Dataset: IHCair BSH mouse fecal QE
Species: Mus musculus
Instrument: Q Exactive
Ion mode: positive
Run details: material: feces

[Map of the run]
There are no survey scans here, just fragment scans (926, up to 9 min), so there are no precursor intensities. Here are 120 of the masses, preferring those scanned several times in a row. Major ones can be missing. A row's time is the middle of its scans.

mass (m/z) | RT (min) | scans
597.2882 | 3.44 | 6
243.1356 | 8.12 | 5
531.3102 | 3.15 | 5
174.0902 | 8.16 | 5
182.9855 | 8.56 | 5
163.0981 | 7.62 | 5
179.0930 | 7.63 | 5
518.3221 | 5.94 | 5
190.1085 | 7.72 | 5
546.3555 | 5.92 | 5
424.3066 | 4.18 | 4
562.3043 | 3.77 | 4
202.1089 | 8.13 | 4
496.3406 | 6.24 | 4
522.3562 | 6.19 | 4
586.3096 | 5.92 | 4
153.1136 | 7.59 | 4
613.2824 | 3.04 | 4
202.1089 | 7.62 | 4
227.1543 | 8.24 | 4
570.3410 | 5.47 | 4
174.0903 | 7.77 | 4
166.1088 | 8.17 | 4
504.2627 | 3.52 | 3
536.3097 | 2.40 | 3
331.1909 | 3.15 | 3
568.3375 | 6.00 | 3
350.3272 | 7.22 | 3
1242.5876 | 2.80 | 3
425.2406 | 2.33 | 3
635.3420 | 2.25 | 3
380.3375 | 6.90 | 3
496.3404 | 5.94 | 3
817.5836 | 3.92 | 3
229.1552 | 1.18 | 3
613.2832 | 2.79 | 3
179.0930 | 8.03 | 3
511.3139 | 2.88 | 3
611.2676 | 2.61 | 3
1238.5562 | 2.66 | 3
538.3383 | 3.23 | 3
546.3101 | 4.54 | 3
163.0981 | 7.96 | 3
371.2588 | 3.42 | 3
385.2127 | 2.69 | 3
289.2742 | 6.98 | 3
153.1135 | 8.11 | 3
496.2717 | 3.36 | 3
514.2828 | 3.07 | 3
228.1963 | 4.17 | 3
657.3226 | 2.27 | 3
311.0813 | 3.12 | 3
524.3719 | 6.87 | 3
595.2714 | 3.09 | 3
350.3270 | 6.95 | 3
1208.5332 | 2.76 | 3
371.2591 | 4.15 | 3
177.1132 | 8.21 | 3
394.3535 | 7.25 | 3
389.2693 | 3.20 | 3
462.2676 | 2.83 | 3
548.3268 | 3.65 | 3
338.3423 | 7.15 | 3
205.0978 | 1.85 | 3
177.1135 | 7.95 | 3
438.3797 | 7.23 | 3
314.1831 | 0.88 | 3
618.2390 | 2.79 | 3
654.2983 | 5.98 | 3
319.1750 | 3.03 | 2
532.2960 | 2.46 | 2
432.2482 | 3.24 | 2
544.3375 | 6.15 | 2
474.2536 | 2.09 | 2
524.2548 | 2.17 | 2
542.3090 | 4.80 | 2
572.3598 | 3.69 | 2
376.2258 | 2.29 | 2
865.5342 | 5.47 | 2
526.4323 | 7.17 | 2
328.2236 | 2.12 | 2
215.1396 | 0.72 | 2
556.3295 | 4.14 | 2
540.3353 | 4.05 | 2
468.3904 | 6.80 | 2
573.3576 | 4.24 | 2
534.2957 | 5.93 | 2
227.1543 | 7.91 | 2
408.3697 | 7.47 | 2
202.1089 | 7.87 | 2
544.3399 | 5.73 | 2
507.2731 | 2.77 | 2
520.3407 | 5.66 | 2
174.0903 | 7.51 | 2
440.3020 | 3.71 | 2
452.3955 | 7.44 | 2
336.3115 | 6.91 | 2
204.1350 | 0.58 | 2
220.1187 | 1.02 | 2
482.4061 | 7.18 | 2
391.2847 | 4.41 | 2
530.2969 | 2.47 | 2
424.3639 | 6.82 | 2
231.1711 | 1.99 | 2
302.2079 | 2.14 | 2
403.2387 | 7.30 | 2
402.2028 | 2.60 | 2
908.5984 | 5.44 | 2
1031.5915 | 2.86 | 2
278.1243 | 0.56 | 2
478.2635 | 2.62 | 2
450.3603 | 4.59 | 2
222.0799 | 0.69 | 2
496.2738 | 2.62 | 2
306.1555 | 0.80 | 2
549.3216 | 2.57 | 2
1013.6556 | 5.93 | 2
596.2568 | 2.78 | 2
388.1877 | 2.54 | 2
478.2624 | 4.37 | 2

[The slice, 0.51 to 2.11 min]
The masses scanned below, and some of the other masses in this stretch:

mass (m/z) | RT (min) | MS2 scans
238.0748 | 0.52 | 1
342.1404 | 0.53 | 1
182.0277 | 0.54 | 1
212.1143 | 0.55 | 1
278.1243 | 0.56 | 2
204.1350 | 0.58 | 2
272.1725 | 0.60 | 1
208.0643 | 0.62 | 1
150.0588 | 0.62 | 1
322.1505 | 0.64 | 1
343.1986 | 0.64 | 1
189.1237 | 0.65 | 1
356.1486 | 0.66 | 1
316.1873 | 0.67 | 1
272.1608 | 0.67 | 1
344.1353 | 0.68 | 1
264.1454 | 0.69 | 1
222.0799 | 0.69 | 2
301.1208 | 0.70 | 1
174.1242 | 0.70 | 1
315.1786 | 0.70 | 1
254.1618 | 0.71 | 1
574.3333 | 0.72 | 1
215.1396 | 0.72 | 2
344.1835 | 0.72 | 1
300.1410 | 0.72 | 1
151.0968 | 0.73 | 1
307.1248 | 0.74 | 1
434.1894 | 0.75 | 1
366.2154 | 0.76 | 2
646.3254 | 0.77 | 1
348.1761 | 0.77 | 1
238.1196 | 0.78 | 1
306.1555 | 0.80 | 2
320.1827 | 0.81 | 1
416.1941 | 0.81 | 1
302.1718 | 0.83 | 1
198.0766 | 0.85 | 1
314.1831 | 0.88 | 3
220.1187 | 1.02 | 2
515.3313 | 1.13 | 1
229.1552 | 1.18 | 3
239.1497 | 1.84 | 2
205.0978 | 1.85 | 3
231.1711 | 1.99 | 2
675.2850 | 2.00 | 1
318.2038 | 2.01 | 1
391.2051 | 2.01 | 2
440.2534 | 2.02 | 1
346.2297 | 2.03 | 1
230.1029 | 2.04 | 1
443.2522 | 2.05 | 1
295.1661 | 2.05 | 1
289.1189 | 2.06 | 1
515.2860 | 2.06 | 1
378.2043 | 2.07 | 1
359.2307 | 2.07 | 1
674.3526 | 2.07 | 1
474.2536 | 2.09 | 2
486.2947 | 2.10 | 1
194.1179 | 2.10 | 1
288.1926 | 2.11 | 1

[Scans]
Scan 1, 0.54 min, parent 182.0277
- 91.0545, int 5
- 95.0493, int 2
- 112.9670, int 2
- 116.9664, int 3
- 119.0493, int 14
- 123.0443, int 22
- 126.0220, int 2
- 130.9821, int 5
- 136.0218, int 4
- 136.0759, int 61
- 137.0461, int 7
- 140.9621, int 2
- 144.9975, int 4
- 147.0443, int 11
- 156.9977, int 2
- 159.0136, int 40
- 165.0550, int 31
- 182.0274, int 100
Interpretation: Low-mass fragments fit 123.0443 C7H7O2+, 91.0545 C7H7+.

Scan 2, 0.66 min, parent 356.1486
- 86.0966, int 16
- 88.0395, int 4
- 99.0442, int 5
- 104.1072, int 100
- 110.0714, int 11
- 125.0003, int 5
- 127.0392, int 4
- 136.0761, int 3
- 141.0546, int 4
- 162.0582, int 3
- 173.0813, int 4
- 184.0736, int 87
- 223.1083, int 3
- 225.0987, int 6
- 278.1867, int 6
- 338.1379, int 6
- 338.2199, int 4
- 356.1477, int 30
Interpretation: Best ion formula, uncertain: C13H27NO8P+.
Annotated peaks: 86.0966 = C5H12N+ | 88.0395 = C3H6NO2+ | 99.0442 = C5H7O2+ | 104.1072 = C5H14NO+ | 125.0003 = C2H6O4P+ | 173.0813 = C8H13O4+ (loss of C5H14NO4P) | 184.0736 = C5H15NO4P+ (loss of C8H12O4) | 338.1379 = C13H25NO7P+ (loss of H2O) | 356.1477 = precursor

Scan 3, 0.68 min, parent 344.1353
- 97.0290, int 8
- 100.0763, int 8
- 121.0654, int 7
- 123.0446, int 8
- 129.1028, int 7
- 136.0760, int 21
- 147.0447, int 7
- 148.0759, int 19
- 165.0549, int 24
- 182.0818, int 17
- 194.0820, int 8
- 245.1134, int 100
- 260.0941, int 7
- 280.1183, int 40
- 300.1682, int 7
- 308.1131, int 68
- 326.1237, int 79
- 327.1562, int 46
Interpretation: Composition C15H22NO8+; not identified further. Class: Carboxylic acids and derivatives.
Annotated peaks: 97.0290 = C5H5O2+ | 100.0763 = C5H10NO+ | 121.0654 = C8H9O+ | 123.0446 = C7H7O2+ | 136.0760 = C8H10NO+ | 147.0447 = C9H7O2+ (loss of C6H15NO6) | 148.0759 = C9H10NO+ (loss of C6H12O7) | 165.0549 = C9H9O3+ (loss of C6H13NO5) | 182.0818 = C9H12NO3+ (loss of C6H10O5) | 194.0820 = C10H12NO3+ (loss of C5H10O5) | 280.1183 = C14H18NO5+ (loss of CH2O2 + H2O) | 308.1131 = C15H18NO6+ (loss of 2 H2O) | 326.1237 = C15H20NO7+ (loss of H2O)

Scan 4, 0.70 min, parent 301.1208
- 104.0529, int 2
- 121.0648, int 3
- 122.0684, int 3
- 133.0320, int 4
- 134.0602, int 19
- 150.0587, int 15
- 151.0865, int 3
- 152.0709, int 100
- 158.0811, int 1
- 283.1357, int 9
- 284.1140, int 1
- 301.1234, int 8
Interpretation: Tentatively CSCCC(NCc1c(CO)cnc(C)c1O)C(=O)O (C13H20N2O4S, [M+H]+).
Annotated peaks: 134.0602 = C8H8NO+ (loss of C5H13NO3S) | 150.0587 = C5H12NO2S+ (loss of C8H9NO2) | 152.0709 = C8H10NO2+ (loss of C5H11NO2S) | 301.1234 = precursor
Ranked candidates for C13H20N2O4S [M+H]+: CSCCC(NCc1c(CO)cnc(C)c1O)C(=O)O 70% | not listed 30%

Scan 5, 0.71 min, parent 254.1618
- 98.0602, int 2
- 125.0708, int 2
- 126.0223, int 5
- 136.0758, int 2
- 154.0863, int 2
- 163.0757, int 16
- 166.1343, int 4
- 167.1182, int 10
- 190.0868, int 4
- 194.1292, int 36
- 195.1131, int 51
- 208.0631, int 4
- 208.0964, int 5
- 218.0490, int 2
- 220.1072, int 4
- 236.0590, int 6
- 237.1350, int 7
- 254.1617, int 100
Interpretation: Tentatively Verpacamide A, NC(N)=NCCCC1NC(=O)C2CCCN2C1=O or a related isomer (C11H19N5O2, [M+H]+).
Annotated peaks: 125.0708 = C6H9N2O+ (loss of C5H11N3O) | 166.1343 = C9H16N3+ (loss of C2H4N2O2) | 167.1182 = C9H15N2O+ (loss of C2H5N3O) | 194.1292 = C10H16N3O+ (loss of CH4N2O) | 195.1131 = C10H15N2O2+ (loss of CH5N3) | 237.1350 = C11H17N4O2+ (loss of NH3) | 254.1617 = precursor

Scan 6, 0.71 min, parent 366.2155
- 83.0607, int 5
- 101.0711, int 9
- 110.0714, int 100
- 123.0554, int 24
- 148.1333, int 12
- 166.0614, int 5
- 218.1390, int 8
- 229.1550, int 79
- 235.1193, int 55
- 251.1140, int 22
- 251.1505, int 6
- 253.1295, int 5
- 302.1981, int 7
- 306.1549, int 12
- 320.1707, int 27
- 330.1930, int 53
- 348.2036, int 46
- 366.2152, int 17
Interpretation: C17H28N5O4+; most likely C17H27N5O4 as [M+H]+. No structure assigned.
Annotated peaks: 83.0607 = C4H7N2+ | 101.0711 = C4H9N2O+ | 110.0714 = C5H8N3+ | 123.0554 = C6H7N2O+ | 148.1333 = C7H18NO2+ | 166.0614 = C7H8N3O2+ | 218.1390 = C10H20NO4+ (loss of C7H8N4) | 229.1550 = C11H21N2O3+ (loss of C6H7N3O) | 235.1193 = C11H15N4O2+ (loss of C6H13NO2) | 251.1140 = C11H15N4O3+ (loss of C6H13NO) | 251.1505 = C12H19N4O2+ (loss of C5H9NO2) | 253.1295 = C11H17N4O3+ (loss of C6H11NO) | 302.1981 = C16H24N5O+ (loss of CH2O2 + H2O) | 306.1549 = C14H20N5O3+ (loss of C3H8O) | 320.1707 = C15H22N5O3+ (loss of C2H6O) | 330.1930 = C17H24N5O2+ (loss of 2 H2O) | 348.2036 = C17H26N5O3+ (loss of H2O) | 366.2152 = precursor

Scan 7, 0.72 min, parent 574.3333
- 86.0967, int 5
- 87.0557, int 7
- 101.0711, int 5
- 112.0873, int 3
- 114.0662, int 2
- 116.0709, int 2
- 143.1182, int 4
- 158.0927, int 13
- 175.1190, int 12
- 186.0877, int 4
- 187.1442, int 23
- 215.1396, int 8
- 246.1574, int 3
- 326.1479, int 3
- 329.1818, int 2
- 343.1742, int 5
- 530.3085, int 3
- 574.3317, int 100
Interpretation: C23H44N9O8+; most likely C23H43N9O8 as [M+H]+. No structure assigned. Class: Polypeptides. This scan alone may not settle the call.
Annotated peaks: 86.0967 = C5H12N+ | 87.0557 = C3H7N2O+ | 101.0711 = C4H9N2O+ | 112.0873 = C5H10N3+ | 114.0662 = C4H8N3O+ | 116.0709 = C5H10NO2+ | 143.1182 = C7H15N2O+ | 158.0927 = C6H12N3O2+ | 175.1190 = C6H15N4O2+ | 186.0877 = C7H12N3O3+ | 187.1442 = C9H19N2O2+ | 215.1396 = C10H19N2O3+ | 246.1574 = C9H20N5O3+ | 329.1818 = C14H25N4O5+ | 574.3317 = precursor
Ranked candidates for C23H43N9O8 [M+H]+: CC(C)CC(NC(=O)C(N)C(C)O)C(=O)NC(CC(N)=O)C(=O)NC(C)C(=O)NC(CCCNC(=N)N)C(=O)O (in silico) 11% | not listed 89%

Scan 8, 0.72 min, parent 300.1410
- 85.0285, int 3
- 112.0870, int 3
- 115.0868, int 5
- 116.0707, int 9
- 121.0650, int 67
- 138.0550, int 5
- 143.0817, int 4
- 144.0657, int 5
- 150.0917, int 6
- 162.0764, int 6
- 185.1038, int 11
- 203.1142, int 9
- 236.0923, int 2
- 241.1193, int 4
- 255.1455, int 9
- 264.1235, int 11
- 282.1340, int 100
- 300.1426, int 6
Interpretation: Low-mass fragments fit 150.0917 C9H12NO+, 116.0707 C5H10NO2+.

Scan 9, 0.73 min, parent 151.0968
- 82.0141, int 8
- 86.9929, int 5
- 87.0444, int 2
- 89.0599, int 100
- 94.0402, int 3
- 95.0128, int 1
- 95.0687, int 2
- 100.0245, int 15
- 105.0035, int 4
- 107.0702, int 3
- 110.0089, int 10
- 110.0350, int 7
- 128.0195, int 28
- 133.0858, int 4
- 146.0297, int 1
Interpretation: Likely Triethylene glycol, OCCOCCOCCO (C6H14O4, [M+H]+). Class: Organooxygen compounds.
Annotated peaks: 89.0599 = C4H9O2+ from *CCOCCO
Ranked candidates for C6H14O4 [M+H]+: Triethylene glycol, OCCOCCOCCO 79% | not listed 21%

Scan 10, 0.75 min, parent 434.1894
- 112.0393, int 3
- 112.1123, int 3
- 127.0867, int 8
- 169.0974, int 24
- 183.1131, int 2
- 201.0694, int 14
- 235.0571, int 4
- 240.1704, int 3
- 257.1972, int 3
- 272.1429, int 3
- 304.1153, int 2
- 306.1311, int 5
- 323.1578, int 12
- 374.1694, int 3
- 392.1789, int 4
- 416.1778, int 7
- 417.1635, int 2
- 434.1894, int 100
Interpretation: C17H32N5O4S2+; most likely C17H31N5O4S2 as [M+H]+. No structure assigned. Class: Carboxylic acids and derivatives.
Annotated peaks: 112.0393 = C5H6NO2+ | 112.1123 = C7H14N+ | 127.0867 = C6H11N2O+ | 169.0974 = C8H13N2O2+ | 183.1131 = C9H15N2O2+ | 240.1704 = C12H22N3O2+ (loss of C5H10N2O2S2) | 257.1972 = C12H25N4O2+ (loss of C5H7NO2S2) | 272.1429 = C12H22N3O2S+ (loss of C5H10N2O2S) | 304.1153 = C12H22N3O2S2+ (loss of C5H10N2O2) | 306.1311 = C12H24N3O2S2+ (loss of C5H8N2O2) | 323.1578 = C12H27N4O2S2+ (loss of C5H5NO2) | 374.1694 = C15H28N5O2S2+ (loss of C2H4O2) | 392.1789 = C15H30N5O3S2+ (loss of C2H2O) | 416.1778 = C17H30N5O3S2+ (loss of H2O) | 417.1635 = C17H29N4O4S2+ (loss of NH3) | 434.1894 = precursor

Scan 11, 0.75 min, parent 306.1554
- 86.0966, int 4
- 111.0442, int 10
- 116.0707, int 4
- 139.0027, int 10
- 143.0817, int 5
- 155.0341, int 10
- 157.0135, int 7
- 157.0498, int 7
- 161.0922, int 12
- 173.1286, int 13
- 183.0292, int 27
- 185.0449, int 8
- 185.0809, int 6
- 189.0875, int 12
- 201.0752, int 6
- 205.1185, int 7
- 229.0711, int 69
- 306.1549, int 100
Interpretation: Best ion formula, uncertain: C13H24NO7+.
Annotated peaks: 86.0966 = C5H12N+ | 111.0442 = C6H7O2+ (loss of C7H17NO5) | 116.0707 = C5H10NO2+ (loss of C8H14O5) | 155.0341 = C7H7O4+ | 157.0135 = C6H5O5+ | 157.0498 = C7H9O4+ (loss of C6H15NO3) | 185.0809 = C9H13O4+ (loss of C4H11NO3) | 201.0752 = C9H13O5+ (loss of C4H11NO2) | 229.0711 = C10H13O6+ | 306.1549 = precursor

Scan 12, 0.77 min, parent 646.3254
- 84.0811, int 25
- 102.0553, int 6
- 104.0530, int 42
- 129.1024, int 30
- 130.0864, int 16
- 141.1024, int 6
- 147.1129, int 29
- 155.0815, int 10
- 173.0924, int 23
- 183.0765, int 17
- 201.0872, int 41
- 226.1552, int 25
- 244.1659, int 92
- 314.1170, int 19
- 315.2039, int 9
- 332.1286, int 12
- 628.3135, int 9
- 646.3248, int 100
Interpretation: Likely CSCCC(NC(=O)C(C)NC(=O)C(N)CCC(=O)O)C(=O)NC(C)C(=O)N1CCCC1C(=O)NC(CCCCN)C(=O)O or a close isomer (C27H47N7O9S, [M+H]+). Class: Polypeptides.
Annotated peaks: 84.0811 = C5H10N+ | 102.0553 = C4H8NO2+ | 104.0530 = C4H10NS+ | 129.1024 = C6H13N2O+ | 130.0864 = C6H12NO2+ | 141.1024 = C7H13N2O+ | 147.1129 = C6H15N2O2+ | 155.0815 = C7H11N2O2+ | 173.0924 = C7H13N2O3+ | 183.0765 = C8H11N2O3+ | 201.0872 = C8H13N2O4+ | 226.1552 = C11H20N3O2+ | 244.1659 = C11H22N3O3+ | 315.2039 = C14H27N4O4+ | 628.3135 = C27H46N7O8S+ (loss of H2O) | 646.3248 = precursor

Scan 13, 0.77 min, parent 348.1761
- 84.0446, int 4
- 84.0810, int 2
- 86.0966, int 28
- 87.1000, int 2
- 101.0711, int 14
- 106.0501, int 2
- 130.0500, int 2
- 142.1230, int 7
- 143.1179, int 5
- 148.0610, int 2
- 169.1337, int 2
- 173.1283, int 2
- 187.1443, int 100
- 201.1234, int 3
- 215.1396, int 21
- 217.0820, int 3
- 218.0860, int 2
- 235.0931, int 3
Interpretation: Tentatively Ile-Thr-Asp, CCC(C)C(N)C(=O)NC(C(=O)NC(CC(=O)O)C(=O)O)C(C)O or a related isomer (C14H25N3O7, [M+H]+).
Annotated peaks: 86.0966 = C5H12N+ | 101.0711 = C4H9N2O+ | 142.1230 = C8H16NO+ | 143.1179 = C7H15N2O+ | 187.1443 = C9H19N2O2+ (loss of C5H7NO5) | 215.1396 = C10H19N2O3+ (loss of C4H7NO4)

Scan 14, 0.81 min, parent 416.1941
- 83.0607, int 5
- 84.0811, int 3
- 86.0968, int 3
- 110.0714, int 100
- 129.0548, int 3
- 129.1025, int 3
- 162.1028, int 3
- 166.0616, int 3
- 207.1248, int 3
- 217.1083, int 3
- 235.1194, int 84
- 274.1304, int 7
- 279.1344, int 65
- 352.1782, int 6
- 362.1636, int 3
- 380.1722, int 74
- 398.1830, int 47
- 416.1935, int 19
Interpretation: Likely NC(Cc1cnc[nH]1)C(=O)N1CCCC1C(=O)NC(Cc1ccc(O)cc1)C(=O)O or a close isomer (C20H25N5O5, [M+H]+).
Annotated peaks: 83.0607 = C4H7N2+ | 110.0714 = C5H8N3+ | 235.1194 = C11H15N4O2+ (loss of C9H11NO3) | 274.1304 = C13H16N5O2+ (loss of C7H10O3) | 279.1344 = C14H19N2O4+ (loss of C6H7N3O) | 352.1782 = C19H22N5O2+ (loss of CH2O2 + H2O) | 380.1722 = C20H22N5O3+ (loss of 2 H2O) | 398.1830 = C20H24N5O4+ (loss of H2O) | 416.1935 = precursor

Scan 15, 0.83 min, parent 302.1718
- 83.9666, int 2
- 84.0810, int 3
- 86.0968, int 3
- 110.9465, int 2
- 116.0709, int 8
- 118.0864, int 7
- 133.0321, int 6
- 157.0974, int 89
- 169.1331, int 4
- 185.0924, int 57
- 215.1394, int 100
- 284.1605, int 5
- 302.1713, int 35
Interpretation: Tentatively Ser-Pro-Val, CC(C)C(NC(=O)C1CCCN1C(=O)C(N)CO)C(=O)O or a related isomer (C13H23N3O5, [M+H]+). Class: Carboxylic acids and derivatives.
Annotated peaks: 116.0709 = C5H10NO2+ (loss of C8H14N2O3) | 118.0864 = C5H12NO2+ (loss of C8H12N2O3) | 157.0974 = C7H13N2O2+ (loss of C6H11NO3) | 169.1331 = C9H17N2O+ (loss of C4H7NO4) | 185.0924 = C8H13N2O3+ (loss of C5H11NO2) | 215.1394 = C10H19N2O3+ (loss of C3H5NO2) | 284.1605 = C13H22N3O4+ (loss of H2O) | 302.1713 = precursor

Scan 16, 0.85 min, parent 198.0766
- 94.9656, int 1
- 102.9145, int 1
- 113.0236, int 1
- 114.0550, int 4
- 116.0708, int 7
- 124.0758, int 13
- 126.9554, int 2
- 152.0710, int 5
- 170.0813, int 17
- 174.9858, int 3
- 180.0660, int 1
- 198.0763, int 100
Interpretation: Likely Succinyl-L-proline, O=C(O)CCC(=O)N1CCCC1C(=O)O (C9H13NO5, [M+H-H2O]+).
Annotated peaks: 113.0236 = C5H5O3+ (loss of C4H7NO) | 114.0550 = C5H8NO2+ from *N1CCCC1C(=O)O | 116.0708 = C5H10NO2+ from *N1CCCC1C(=O)O | 124.0758 = C7H10NO+ (loss of C2H2O3) | 152.0710 = C8H10NO2+ (loss of CH2O2) | 170.0813 = C8H12NO3+ (loss of CO) | 180.0660 = C9H10NO3+ (loss of H2O) | 198.0763 = precursor
Ranked candidates for C9H13NO5 [M+H-H2O]+: Succinyl-L-proline, O=C(O)CCC(=O)N1CCCC1C(=O)O 81% | not listed 19%

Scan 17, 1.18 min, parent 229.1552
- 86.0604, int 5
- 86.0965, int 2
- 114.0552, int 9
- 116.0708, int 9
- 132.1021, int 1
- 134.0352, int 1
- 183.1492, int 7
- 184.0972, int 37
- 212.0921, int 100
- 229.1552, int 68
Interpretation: C11H21N2O3+; most likely C11H20N2O3 as [M+H]+. No structure assigned.

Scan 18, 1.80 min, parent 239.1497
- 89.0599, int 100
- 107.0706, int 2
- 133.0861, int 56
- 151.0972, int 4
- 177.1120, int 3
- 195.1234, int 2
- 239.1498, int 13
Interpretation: Likely pentaethylene glycol, OCCOCCOCCOCCOCCO (C10H22O6, [M+H]+).
Annotated peaks: 89.0599 = C4H9O2+ from *CCOCCO | 133.0861 = C6H13O3+ from *CCOCCOCCO | 151.0972 = C6H15O4+ from *OCCOCCOCCO | 239.1498 = precursor
Ranked candidates for C10H22O6 [M+H]+: pentaethylene glycol, OCCOCCOCCOCCOCCO 90% | not listed 10%

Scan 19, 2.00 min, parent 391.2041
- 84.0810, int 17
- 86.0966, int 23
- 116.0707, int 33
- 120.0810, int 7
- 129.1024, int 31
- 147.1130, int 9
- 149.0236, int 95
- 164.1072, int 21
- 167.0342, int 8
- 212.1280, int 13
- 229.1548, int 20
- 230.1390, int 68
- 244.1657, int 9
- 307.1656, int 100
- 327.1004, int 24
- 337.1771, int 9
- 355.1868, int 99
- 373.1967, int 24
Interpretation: Low-mass fragments fit 147.1130 C6H15N2O2+, 120.0810 C8H10N+, 116.0707 C5H10NO2+, 86.0966 C5H12N+, 84.0810 C5H10N+. Possible markers: 86.0966 (leucine or isoleucine immonium), 84.0810 (lysine or pipecolate immonium).

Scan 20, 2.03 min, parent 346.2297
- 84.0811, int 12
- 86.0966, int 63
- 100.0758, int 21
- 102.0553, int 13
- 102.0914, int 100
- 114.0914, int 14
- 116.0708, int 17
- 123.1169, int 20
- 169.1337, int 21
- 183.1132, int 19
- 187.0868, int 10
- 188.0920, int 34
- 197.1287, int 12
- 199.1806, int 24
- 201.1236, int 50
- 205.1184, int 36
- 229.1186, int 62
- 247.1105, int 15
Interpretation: Low-mass fragments fit 123.1169 C9H15+, 116.0708 C5H10NO2+, 102.0553 C4H8NO2+, 86.0966 C5H12N+, 84.0811 C5H10N+. Possible markers: 86.0966 (leucine or isoleucine immonium).

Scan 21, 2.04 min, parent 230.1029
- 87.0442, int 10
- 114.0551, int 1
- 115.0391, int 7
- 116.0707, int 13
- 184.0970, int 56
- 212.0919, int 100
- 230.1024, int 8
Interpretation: Likely 1-(4-carboxybutanoyl)pyrrolidine-2-carboxylic acid, O=C(O)CCCC(=O)N1CCCC1C(=O)O (C10H15NO5, [M+H]+). Class: Carboxylic acids and derivatives.
Annotated peaks: 87.0442 = C4H7O2+ from *CCCC(=O)O | 115.0391 = C5H7O3+ from *C(=O)CCCC(=O)O | 116.0707 = C5H10NO2+ from *N1CCCC1C(=O)O | 184.0970 = C9H14NO3+ (loss of CH2O2) | 212.0919 = C10H14NO4+ (loss of H2O) | 230.1024 = precursor
Ranked candidates for C10H15NO5 [M+H]+: 1-(4-carboxybutanoyl)pyrrolidine-2-carboxylic acid, O=C(O)CCCC(=O)N1CCCC1C(=O)O 72% | 1-[(3R)-3-carboxybutanoyl]pyrrolidine-2-carboxylic acid, CC(CC(=O)N1CCCC1C(=O)O)C(=O)O 3% | not listed 25%

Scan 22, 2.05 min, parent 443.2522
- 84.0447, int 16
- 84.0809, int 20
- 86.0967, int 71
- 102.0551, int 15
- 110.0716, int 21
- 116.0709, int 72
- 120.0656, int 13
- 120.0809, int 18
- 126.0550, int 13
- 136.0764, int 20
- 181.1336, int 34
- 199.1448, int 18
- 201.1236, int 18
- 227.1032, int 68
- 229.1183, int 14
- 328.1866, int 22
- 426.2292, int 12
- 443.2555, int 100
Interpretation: Low-mass fragments fit 136.0764 C8H10NO+, 120.0809 C8H10N+, 120.0656 C4H10NO3+, 116.0709 C5H10NO2+, 102.0551 C4H8NO2+, 86.0967 C5H12N+, 84.0809 C5H10N+, 84.0447 C4H6NO+. Possible markers: 136.0764 (tyrosine immonium), 120.0809 (phenylalanine immonium), 86.0967 (leucine or isoleucine immonium). Ranked ion formulas (unconfirmed): C25H35N2O5+, score 0.30; C20H35N4O7+, score 0.28.

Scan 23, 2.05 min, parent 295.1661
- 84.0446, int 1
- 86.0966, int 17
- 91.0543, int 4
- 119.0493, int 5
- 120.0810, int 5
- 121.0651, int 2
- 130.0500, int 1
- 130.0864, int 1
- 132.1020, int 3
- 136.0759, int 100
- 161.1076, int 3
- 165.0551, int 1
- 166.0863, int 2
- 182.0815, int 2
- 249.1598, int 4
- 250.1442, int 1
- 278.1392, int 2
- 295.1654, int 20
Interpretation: Likely Ile-Tyr, CCC(C)C(N)C(=O)NC(Cc1ccc(O)cc1)C(=O)O or a close isomer (C15H22N2O4, [M+H]+). Class: Carboxylic acids and derivatives.
Annotated peaks: 86.0966 = C5H12N+ | 119.0493 = C8H7O+ (loss of C7H16N2O3) | 120.0810 = C8H10N+ (loss of C7H13NO4) | 136.0759 = C8H10NO+ (loss of C7H13NO3) | 295.1654 = precursor

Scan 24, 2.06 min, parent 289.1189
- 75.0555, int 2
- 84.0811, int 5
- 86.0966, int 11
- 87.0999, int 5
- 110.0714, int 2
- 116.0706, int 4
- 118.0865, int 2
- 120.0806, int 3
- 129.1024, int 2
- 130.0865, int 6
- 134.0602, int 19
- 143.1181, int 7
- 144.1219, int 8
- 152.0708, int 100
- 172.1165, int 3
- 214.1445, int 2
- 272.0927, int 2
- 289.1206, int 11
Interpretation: Ranked ion formulas (unconfirmed): C15H17N2O4+, score 0.87. If right, neutral C15H16N2O4, [M+H]+. If C15H17N2O4+: assigned product ions: 152.0708 C8H10NO2+, 134.0602 C8H8NO+, 130.0865 C6H12NO2+, 116.0706 C5H10NO2+, 86.0966 C5H12N+, 84.0811 C5H10N+.

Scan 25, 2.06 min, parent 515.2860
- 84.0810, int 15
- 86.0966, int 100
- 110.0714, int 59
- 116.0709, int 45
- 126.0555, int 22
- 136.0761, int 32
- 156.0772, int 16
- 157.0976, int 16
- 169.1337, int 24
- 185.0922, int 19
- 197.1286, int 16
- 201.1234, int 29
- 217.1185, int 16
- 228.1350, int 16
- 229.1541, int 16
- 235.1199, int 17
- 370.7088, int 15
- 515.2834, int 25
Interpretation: Low-mass fragments fit 136.0761 C8H10NO+, 126.0555 C6H8NO2+, 116.0709 C5H10NO2+, 86.0966 C5H12N+, 84.0810 C5H10N+. Possible markers: 136.0761 (tyrosine immonium), 86.0966 (leucine or isoleucine immonium), 84.0810 (lysine or pipecolate immonium).

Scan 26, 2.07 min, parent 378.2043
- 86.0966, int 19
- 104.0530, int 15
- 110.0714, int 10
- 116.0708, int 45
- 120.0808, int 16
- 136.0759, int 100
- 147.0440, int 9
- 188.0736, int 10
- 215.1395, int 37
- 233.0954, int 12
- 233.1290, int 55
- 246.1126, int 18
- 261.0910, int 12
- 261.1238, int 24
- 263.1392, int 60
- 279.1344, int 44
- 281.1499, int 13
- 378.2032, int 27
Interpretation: Tentatively Val-Tyr-Pro, CC(C)C(N)C(=O)NC(Cc1ccc(O)cc1)C(=O)N1CCCC1C(=O)O or a related isomer (C19H27N3O5, [M+H]+). Class: Carboxylic acids and derivatives. This scan alone may not settle the call.
Annotated peaks: 86.0966 = C5H12N+ | 110.0714 = C5H8N3+ | 116.0708 = C5H10NO2+ | 120.0808 = C8H10N+ | 136.0759 = C8H10NO+ | 147.0440 = C9H7O2+ | 215.1395 = C10H19N2O3+ (loss of C9H9NO2) | 233.0954 = C17H13O+ | 233.1290 = C13H17N2O2+ (loss of C6H11NO3) | 246.1126 = C14H16NO3+ (loss of C5H12N2O2) | 261.1238 = C14H17N2O3+ (loss of C5H11NO2) | 263.1392 = C14H19N2O3+ (loss of C5H9NO2) | 279.1344 = C14H19N2O4+ (loss of C5H9NO) | 281.1499 = C14H21N2O4+ (loss of C5H7NO) | 378.2032 = precursor
Ranked candidates for C19H27N3O5 [M+H]+: Val-Tyr-Pro, CC(C)C(N)C(=O)NC(Cc1ccc(O)cc1)C(=O)N1CCCC1C(=O)O 10% | NCCCCC(=O)NC(Cc1ccc(O)cc1)C(=O)N1CCCC1C(=O)O (in silico) 9% | Tyr-Val-Pro, CC(C)C(NC(=O)C(N)Cc1ccc(O)cc1)C(=O)N1CCCC1C(=O)O 5% | not listed 76%

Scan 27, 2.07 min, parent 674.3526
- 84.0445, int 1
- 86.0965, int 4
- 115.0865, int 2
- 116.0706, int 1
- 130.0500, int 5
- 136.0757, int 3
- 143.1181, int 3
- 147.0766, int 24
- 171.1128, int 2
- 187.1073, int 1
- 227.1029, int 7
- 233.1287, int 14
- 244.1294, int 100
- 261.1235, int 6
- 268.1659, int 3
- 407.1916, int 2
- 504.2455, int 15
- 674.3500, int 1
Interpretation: Tentatively CC(N)C(=O)NC(C(=O)N1CCCC1C(=O)NC(Cc1ccc(O)cc1)C(=O)N1CCCC1C(=O)NC(CCC(N)=O)C(=O)O)C(C)C or a related isomer (C32H47N7O9, [M+H]+).
Annotated peaks: 86.0965 = C5H12N+ | 130.0500 = C5H8NO3+ | 147.0766 = C5H11N2O3+ | 227.1029 = C10H15N2O4+ | 233.1287 = C13H17N2O2+ | 244.1294 = C10H18N3O4+ | 261.1235 = C14H17N2O3+ | 504.2455 = C24H34N5O7+ (loss of C8H14N2O2) | 674.3500 = precursor

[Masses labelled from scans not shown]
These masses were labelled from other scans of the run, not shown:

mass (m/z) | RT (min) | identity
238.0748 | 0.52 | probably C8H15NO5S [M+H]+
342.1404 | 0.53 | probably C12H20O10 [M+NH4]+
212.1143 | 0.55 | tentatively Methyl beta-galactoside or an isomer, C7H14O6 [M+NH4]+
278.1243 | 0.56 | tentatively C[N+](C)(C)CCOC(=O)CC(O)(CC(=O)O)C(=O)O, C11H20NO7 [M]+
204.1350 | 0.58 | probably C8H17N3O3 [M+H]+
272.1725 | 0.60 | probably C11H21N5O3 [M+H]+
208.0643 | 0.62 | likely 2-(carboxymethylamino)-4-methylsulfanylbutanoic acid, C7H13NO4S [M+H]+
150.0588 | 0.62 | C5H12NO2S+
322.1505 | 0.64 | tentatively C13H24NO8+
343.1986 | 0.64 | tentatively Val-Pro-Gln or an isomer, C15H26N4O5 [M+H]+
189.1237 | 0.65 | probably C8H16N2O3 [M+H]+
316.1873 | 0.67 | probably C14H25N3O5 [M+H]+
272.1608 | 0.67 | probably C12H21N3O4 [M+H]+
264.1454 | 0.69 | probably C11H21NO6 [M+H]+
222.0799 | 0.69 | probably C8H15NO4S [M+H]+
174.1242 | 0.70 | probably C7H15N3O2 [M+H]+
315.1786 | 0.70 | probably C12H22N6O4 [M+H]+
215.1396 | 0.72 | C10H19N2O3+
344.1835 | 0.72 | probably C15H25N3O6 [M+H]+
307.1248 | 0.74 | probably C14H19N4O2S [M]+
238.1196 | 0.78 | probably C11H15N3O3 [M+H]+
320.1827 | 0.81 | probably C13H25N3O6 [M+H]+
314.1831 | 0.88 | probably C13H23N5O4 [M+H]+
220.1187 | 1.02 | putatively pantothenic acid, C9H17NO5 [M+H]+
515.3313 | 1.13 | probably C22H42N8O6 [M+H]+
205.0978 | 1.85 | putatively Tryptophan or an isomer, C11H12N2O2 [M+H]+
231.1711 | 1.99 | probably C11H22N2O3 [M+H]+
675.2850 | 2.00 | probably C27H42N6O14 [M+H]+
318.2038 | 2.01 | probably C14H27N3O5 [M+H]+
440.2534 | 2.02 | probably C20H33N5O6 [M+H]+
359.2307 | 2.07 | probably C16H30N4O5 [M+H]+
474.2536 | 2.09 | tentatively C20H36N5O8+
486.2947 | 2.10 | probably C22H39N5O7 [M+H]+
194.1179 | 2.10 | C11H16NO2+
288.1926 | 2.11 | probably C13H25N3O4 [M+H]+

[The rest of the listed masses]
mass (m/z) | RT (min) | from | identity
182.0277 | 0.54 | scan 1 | unassigned
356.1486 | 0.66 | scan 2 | tentatively C13H27NO8P+
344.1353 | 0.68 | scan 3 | C15H22NO8+
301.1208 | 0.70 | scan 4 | tentatively CSCCC(NCc1c(CO)cnc(C)c1O)C(=O)O, C13H20N2O4S [M+H]+
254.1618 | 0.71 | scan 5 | tentatively Verpacamide A or an isomer, C11H19N5O2 [M+H]+
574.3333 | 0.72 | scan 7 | probably C23H43N9O8 [M+H]+
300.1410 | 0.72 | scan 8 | unassigned
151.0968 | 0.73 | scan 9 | likely Triethylene glycol, C6H14O4 [M+H]+, usually a lab contaminant
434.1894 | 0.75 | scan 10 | probably C17H31N5O4S2 [M+H]+
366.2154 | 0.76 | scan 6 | probably C17H27N5O4 [M+H]+
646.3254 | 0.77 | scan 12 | likely CSCCC(NC(=O)C(C)NC(=O)C(N)CCC(=O)O)C(=O)NC(C)C(=O)N1CCCC1C(=O)NC(CCCCN)C(=O)O or an isomer, C27H47N7O9S [M+H]+
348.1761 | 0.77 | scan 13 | tentatively Ile-Thr-Asp or an isomer, C14H25N3O7 [M+H]+
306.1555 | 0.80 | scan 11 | tentatively C13H24NO7+
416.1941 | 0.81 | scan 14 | likely NC(Cc1cnc[nH]1)C(=O)N1CCCC1C(=O)NC(Cc1ccc(O)cc1)C(=O)O or an isomer, C20H25N5O5 [M+H]+
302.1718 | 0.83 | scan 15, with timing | tentatively Ser-Pro-Val or an isomer, C13H23N3O5 [M+H]+, though it may just be [M+H-H2O]+ of the molecule that gives 320.1827 (C13H25N3O6)
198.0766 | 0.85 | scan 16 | likely Succinyl-L-proline, C9H13NO5 [M+H-H2O]+
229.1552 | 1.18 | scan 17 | probably C11H20N2O3 [M+H]+
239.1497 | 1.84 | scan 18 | likely pentaethylene glycol, C10H22O6 [M+H]+, usually a lab contaminant
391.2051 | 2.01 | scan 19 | unassigned
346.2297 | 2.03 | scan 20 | unassigned
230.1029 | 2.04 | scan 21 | likely 1-(4-carboxybutanoyl)pyrrolidine-2-carboxylic acid, C10H15NO5 [M+H]+
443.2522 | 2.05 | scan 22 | unassigned
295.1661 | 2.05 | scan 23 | likely Ile-Tyr or an isomer, C15H22N2O4 [M+H]+
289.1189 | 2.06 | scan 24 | unassigned
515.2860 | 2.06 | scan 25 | unassigned
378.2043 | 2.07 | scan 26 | tentatively Val-Tyr-Pro or an isomer, C19H27N3O5 [M+H]+
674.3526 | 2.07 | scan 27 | tentatively CC(N)C(=O)NC(C(=O)N1CCCC1C(=O)NC(Cc1ccc(O)cc1)C(=O)N1CCCC1C(=O)NC(CCC(N)=O)C(=O)O)C(C)C or an isomer, C32H47N7O9 [M+H]+